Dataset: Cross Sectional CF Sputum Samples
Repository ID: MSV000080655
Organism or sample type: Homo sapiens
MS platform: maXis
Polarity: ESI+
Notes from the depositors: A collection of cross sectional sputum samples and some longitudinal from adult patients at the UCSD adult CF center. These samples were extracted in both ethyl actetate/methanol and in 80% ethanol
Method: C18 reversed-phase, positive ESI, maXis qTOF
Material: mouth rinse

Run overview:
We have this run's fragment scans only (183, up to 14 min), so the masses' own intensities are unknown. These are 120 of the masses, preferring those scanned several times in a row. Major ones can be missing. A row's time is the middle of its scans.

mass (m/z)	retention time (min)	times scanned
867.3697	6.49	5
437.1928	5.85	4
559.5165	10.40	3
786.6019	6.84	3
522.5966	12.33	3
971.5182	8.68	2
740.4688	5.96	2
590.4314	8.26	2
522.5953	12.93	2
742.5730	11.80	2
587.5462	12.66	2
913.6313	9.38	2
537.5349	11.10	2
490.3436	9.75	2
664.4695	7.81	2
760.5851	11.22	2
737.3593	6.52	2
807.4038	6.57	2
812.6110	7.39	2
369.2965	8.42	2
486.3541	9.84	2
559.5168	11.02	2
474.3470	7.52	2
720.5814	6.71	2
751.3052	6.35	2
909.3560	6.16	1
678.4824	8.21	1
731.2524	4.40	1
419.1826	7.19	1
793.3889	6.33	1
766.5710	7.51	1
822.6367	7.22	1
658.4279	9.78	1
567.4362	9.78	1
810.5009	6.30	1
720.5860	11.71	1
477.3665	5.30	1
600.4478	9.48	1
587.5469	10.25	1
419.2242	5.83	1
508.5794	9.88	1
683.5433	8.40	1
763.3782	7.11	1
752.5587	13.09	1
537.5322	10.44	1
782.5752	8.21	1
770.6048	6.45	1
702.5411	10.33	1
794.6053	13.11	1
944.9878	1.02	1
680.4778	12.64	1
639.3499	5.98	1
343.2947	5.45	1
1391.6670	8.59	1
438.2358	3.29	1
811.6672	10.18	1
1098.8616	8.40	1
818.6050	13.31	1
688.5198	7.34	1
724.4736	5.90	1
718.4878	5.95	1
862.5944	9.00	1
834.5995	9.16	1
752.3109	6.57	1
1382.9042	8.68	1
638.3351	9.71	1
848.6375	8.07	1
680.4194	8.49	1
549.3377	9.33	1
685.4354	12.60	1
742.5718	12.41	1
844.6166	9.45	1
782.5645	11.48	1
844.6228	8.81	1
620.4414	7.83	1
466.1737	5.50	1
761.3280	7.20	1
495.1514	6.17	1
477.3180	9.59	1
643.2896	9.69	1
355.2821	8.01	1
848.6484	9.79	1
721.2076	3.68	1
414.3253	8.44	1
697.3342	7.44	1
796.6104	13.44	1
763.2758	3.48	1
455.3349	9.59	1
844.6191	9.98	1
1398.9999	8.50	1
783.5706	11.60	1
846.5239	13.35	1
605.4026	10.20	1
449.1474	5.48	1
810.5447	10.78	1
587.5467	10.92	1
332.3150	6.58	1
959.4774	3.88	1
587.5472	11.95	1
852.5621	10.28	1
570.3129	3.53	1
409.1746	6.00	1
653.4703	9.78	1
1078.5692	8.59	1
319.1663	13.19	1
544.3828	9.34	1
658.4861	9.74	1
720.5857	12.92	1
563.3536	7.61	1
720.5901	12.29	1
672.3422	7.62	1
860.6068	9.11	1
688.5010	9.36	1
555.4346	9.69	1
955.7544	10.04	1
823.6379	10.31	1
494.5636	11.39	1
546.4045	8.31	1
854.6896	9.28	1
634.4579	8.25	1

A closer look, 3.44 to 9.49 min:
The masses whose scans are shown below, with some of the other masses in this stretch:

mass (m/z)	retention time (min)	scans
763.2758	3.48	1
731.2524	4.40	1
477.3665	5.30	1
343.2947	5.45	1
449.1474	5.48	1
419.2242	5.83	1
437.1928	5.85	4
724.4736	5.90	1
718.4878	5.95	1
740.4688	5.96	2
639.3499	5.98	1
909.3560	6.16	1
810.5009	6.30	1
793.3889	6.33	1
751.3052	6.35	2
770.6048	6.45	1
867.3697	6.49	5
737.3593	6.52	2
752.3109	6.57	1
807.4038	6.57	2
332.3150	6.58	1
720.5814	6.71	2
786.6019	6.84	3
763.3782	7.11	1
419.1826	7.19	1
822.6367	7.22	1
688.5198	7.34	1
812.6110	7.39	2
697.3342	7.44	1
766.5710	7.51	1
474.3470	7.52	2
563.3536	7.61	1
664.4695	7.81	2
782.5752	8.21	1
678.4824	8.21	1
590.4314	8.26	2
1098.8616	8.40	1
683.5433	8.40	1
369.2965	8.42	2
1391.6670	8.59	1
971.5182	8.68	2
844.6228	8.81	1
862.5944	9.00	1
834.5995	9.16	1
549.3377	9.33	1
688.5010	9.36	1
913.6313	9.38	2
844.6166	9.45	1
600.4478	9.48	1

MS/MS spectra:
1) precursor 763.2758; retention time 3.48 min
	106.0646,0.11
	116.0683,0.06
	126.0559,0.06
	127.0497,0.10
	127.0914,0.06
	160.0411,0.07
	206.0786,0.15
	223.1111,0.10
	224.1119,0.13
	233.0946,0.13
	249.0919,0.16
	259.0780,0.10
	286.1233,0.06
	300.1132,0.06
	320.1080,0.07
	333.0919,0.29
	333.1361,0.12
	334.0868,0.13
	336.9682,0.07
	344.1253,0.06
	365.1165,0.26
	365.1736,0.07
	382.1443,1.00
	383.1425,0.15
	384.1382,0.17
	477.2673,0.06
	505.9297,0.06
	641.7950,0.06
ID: The ion at 382.1443 would be the monomer if this is a proton-bound dimer. By mass alone: 127.0497 C5H7N2O2+, 126.0559 C6H8NO2+, 106.0646 C7H8N+.

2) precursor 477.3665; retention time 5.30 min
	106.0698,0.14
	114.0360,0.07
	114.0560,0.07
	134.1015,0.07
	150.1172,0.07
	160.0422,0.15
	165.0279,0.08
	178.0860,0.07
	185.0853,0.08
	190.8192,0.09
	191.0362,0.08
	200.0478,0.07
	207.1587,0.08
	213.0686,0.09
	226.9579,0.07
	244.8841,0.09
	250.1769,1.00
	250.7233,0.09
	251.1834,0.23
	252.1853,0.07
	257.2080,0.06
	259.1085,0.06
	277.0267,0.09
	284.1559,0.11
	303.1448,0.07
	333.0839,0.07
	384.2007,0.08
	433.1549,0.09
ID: By mass alone: 114.0560 C5H8NO2+.

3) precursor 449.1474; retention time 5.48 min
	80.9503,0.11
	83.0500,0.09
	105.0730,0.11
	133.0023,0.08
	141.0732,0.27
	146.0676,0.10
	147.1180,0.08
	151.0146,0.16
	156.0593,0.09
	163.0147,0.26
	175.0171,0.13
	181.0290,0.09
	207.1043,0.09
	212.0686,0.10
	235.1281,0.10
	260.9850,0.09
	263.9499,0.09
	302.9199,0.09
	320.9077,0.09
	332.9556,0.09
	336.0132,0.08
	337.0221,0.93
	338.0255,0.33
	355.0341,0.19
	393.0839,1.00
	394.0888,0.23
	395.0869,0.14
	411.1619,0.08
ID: Mass differences fit C4H8 to 393.0839. By mass alone: 83.0500 C5H7O+.

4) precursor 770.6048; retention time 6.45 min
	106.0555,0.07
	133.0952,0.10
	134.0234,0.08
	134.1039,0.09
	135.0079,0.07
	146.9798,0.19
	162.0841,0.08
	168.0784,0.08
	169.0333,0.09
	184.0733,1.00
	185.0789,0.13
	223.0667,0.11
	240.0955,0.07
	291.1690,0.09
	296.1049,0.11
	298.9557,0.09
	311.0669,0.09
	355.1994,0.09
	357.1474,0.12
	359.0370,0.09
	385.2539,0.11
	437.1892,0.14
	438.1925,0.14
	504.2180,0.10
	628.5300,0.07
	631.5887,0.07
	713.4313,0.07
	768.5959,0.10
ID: Probably PC O-36:3, C44H84NO7P, as [M+H]+. Confidence 0.74.

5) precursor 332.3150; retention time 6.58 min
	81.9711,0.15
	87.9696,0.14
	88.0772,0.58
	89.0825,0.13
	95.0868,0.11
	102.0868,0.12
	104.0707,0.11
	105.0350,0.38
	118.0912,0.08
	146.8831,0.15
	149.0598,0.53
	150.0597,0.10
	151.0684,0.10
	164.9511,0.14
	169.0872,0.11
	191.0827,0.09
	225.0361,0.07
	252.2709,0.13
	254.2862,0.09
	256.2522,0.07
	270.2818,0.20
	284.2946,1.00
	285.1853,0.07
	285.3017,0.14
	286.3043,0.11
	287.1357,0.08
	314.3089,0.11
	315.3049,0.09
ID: Ion formula probably C19H42NO3+. A better scan would help confirm this.

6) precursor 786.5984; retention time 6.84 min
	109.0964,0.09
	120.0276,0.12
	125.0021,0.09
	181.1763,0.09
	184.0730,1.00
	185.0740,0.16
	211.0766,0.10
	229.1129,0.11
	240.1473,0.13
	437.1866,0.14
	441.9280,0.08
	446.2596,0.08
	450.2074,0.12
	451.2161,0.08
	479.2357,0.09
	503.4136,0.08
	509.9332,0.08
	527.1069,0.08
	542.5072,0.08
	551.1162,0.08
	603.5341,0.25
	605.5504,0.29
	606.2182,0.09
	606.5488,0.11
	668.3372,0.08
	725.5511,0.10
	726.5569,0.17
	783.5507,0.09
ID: PC 36:2, C44H84NO8P, [M+H]+; phosphatidylcholine by its class-specific fragments.

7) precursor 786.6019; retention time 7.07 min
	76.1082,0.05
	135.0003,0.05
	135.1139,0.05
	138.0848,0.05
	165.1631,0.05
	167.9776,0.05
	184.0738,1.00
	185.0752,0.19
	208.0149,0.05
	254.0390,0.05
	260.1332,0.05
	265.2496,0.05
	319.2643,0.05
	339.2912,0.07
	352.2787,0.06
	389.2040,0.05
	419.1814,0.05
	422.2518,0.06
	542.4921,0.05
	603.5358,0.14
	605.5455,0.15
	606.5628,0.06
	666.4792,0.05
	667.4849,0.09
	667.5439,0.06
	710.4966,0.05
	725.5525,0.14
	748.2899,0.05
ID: The ion is C44H85NO8P+. Confidence 0.93. Class: Glycerophospholipids.

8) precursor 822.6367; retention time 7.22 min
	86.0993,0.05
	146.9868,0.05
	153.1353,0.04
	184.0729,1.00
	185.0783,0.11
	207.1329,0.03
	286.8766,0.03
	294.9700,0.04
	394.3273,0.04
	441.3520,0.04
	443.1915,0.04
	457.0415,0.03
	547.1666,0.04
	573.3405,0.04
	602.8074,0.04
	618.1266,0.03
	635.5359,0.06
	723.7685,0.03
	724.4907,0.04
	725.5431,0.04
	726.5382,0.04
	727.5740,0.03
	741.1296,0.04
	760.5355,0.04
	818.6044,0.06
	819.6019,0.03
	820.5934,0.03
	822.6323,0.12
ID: [M+H]+ of PC O-40:5, C48H88NO7P. Confidence 0.90.

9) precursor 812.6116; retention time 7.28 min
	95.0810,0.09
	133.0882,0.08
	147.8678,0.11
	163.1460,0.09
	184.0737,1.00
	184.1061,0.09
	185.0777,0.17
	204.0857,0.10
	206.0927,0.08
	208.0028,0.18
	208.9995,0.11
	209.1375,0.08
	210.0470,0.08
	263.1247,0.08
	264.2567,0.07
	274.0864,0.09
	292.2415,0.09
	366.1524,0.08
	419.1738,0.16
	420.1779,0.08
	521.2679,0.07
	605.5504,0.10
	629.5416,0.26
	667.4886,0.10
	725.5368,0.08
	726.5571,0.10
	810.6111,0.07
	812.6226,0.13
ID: [M+H]+ of PC 38:3, C46H86NO8P (rule-based lipid annotation).

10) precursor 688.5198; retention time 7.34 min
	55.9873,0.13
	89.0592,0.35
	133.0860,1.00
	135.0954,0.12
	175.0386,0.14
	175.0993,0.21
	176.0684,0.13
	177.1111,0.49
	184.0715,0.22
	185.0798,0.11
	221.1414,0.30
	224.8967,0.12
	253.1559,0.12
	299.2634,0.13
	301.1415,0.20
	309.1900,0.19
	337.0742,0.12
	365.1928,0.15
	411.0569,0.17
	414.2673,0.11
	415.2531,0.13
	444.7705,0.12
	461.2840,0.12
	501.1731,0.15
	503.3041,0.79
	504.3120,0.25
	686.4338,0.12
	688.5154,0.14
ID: Assigned ions: 503.3041 C22H47O12+, 177.1111 C8H17O4+, 133.0860 C6H13O3+. Ion formula probably C34H74NO12+. Confidence 0.74.

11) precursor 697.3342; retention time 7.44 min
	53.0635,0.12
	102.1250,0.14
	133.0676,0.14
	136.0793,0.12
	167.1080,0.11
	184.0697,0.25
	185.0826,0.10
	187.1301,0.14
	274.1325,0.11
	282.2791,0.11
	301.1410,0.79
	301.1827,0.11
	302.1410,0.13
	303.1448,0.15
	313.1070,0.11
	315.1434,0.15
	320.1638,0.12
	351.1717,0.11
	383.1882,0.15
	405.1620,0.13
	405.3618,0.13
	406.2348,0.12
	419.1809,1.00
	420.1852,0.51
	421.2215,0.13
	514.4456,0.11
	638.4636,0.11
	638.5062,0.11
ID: Unknown.

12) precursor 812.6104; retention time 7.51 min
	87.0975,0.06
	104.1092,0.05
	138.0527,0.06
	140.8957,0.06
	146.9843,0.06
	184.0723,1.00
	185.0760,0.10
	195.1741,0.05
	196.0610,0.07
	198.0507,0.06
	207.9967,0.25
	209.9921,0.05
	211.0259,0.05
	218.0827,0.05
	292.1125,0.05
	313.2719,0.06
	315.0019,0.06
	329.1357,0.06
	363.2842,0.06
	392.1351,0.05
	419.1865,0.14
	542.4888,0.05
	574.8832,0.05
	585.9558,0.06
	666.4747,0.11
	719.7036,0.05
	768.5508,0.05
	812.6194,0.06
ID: Tentatively the lipid PC 38:3 (C46H86NO8P, [M+H]+). Confidence 0.57.

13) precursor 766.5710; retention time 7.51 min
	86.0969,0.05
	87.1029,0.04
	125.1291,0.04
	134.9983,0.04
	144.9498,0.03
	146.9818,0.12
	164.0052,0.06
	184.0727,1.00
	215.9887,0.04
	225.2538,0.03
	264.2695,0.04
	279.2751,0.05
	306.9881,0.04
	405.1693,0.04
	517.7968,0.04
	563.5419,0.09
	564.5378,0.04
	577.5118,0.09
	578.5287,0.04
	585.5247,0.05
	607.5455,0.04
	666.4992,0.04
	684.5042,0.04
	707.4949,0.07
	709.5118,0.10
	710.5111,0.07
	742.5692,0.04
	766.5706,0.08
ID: Ion formula probably C44H81NO7P+. Confidence 0.81.

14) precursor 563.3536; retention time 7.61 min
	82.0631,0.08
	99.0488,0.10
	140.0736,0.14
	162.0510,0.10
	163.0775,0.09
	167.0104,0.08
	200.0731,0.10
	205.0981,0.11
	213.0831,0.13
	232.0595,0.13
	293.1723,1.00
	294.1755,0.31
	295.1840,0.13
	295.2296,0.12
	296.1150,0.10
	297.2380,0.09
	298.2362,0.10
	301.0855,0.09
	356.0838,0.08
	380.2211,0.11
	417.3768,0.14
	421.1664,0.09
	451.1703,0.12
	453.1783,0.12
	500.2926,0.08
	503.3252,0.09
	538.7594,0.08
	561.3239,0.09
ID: Ion formula probably C30H52NaO8+.

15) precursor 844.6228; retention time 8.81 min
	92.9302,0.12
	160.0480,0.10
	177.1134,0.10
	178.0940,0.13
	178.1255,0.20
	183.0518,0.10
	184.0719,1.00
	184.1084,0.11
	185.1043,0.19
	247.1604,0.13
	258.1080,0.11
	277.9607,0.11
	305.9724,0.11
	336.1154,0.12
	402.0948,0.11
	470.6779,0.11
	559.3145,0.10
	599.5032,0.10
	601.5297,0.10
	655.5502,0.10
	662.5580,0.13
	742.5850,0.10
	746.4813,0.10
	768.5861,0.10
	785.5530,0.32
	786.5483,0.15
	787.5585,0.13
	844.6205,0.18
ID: Mass differences fit C3H9N to 785.5530. Tentatively the lipid PC O-42:8 (C50H86NO7P, [M+H]+). A better scan would help confirm this. Confidence 0.66.

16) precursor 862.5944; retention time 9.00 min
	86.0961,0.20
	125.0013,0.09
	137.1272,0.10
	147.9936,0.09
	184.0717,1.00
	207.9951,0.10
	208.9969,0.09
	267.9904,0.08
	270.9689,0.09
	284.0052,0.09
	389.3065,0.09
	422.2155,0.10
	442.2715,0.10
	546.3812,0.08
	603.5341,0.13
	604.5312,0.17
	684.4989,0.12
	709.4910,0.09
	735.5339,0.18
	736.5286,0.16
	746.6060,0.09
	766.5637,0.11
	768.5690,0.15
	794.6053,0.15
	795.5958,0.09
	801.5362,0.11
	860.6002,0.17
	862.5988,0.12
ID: Tentatively the lipid PS O-43:7 (C49H84NO9P, [M+H]+). Confidence 0.57.

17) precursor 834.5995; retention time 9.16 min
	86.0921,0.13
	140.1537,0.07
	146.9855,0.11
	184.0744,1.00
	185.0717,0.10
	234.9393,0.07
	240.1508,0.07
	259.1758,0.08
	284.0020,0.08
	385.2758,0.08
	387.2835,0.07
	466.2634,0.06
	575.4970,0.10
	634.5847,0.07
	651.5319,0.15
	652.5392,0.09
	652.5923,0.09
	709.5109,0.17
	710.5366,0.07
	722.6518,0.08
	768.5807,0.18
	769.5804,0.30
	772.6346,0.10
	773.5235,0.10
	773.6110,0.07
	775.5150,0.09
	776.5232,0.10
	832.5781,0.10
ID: Ion formula probably C48H85NO8P+. Confidence 0.74. Class: Glycerophospholipids.

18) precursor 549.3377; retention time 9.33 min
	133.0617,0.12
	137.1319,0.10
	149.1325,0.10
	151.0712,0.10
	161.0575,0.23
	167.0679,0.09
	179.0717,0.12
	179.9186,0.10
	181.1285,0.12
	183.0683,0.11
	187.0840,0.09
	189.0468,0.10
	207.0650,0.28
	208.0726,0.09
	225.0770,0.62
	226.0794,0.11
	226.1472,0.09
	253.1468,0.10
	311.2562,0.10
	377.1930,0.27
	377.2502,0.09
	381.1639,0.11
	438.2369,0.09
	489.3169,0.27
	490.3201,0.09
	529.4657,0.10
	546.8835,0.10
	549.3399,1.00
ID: Mass differences fit C2H4O2 to 489.3169. By mass alone: 149.1325 C11H17+, 137.1319 C10H17+.

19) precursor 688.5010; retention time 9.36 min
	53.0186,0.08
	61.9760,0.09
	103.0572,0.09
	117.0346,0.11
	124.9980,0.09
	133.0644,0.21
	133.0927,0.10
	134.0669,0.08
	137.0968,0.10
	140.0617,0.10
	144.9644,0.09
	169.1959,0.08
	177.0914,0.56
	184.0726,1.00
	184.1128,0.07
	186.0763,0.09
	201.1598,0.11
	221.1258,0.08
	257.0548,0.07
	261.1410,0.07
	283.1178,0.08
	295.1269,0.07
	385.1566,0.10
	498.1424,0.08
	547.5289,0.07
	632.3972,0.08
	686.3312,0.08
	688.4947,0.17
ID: By mass alone: 169.1959 C12H25+, 137.0968 C9H13O+.

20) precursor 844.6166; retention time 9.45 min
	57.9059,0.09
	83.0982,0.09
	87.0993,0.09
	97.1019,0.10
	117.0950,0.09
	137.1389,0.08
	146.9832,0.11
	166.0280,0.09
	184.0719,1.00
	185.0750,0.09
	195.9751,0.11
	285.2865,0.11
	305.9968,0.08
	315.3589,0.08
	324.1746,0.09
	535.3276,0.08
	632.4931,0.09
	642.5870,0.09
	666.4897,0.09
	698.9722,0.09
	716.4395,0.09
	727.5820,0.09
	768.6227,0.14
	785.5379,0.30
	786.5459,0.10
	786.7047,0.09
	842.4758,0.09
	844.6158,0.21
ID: The ion is C48H88NNaO7P+. Confidence 0.93. Class: Glycerophospholipids. This ion alone may not settle the call.

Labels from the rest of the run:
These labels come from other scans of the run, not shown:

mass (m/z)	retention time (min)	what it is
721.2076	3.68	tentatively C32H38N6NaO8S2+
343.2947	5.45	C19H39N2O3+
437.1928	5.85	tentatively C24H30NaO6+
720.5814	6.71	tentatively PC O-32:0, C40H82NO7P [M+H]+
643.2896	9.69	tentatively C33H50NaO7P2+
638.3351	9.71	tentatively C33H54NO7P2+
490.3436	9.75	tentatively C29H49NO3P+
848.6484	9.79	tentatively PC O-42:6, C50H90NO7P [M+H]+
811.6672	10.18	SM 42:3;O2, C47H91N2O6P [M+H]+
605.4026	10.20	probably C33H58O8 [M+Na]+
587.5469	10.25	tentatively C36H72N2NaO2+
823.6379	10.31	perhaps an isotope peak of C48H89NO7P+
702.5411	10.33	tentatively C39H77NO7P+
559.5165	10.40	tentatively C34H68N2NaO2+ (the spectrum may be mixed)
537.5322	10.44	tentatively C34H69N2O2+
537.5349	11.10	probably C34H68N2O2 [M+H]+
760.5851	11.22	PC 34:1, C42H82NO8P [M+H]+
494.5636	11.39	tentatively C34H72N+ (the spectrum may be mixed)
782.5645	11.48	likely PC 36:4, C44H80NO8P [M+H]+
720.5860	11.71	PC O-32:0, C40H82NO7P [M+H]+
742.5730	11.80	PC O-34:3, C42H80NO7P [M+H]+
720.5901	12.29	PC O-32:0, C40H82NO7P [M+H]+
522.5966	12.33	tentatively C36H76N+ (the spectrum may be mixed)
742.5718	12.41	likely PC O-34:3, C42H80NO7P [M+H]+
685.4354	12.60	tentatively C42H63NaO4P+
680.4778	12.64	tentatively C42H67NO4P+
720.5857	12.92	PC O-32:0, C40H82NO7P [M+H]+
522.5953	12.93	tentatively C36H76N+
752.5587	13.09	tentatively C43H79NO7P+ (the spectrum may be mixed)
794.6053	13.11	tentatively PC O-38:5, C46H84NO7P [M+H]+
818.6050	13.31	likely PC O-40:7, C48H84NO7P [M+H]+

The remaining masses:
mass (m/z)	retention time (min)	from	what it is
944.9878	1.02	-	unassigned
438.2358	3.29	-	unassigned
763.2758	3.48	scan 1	unassigned
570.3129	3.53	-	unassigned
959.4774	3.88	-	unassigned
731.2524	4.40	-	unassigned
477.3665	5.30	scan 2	unassigned
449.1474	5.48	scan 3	unassigned
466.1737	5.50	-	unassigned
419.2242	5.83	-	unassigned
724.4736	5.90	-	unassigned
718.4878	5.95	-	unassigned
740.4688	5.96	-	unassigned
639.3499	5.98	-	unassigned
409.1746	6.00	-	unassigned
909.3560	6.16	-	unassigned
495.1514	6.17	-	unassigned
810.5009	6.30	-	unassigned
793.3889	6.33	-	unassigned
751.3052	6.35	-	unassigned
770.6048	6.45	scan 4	likely PC O-36:3, C44H84NO7P [M+H]+
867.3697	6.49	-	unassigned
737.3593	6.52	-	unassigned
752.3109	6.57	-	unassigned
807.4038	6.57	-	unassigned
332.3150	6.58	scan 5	tentatively C19H42NO3+
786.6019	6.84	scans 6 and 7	PC 36:2, C44H84NO8P [M+H]+
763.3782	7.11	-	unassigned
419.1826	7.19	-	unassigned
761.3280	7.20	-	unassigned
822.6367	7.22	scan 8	PC O-40:5, C48H88NO7P [M+H]+
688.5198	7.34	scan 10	tentatively C34H74NO12+
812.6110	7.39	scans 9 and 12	PC 38:3, C46H86NO8P [M+H]+
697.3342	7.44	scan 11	unassigned
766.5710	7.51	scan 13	tentatively C44H81NO7P+
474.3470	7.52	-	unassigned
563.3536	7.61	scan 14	tentatively C30H52NaO8+
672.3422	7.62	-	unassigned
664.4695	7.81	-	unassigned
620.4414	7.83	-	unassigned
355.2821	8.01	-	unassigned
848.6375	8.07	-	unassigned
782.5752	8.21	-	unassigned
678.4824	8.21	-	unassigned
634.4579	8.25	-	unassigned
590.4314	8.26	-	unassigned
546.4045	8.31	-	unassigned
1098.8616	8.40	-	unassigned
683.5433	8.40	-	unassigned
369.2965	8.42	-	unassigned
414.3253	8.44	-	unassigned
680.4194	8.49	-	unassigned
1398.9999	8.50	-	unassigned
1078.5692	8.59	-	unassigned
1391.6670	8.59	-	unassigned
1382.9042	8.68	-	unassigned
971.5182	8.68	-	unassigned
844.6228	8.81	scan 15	tentatively PC O-42:8, C50H86NO7P [M+H]+
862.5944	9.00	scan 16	tentatively PS O-43:7, C49H84NO9P [M+H]+
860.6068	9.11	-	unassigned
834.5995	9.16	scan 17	tentatively C48H85NO8P+
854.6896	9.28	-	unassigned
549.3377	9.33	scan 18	unassigned
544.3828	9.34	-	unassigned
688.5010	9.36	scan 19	unassigned
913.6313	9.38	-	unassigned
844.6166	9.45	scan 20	probably C48H88NNaO7P+
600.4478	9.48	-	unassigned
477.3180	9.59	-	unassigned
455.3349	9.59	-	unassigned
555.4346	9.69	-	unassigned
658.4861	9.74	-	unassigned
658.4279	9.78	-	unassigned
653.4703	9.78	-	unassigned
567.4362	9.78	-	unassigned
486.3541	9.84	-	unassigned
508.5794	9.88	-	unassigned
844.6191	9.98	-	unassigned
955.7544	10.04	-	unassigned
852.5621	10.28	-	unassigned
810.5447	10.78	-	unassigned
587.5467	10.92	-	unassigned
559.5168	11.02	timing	probably [M+Na]+ of the molecule that gives 537.5349 (C34H68N2O2)
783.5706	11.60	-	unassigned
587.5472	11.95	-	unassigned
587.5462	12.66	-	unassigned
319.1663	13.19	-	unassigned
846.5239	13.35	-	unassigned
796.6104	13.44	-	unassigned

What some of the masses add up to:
- At 11.10 min, 2 masses probably come from one molecule, C34H68N2O2: 537.5349 [M+H]+ and 559.5168 [M+Na]+.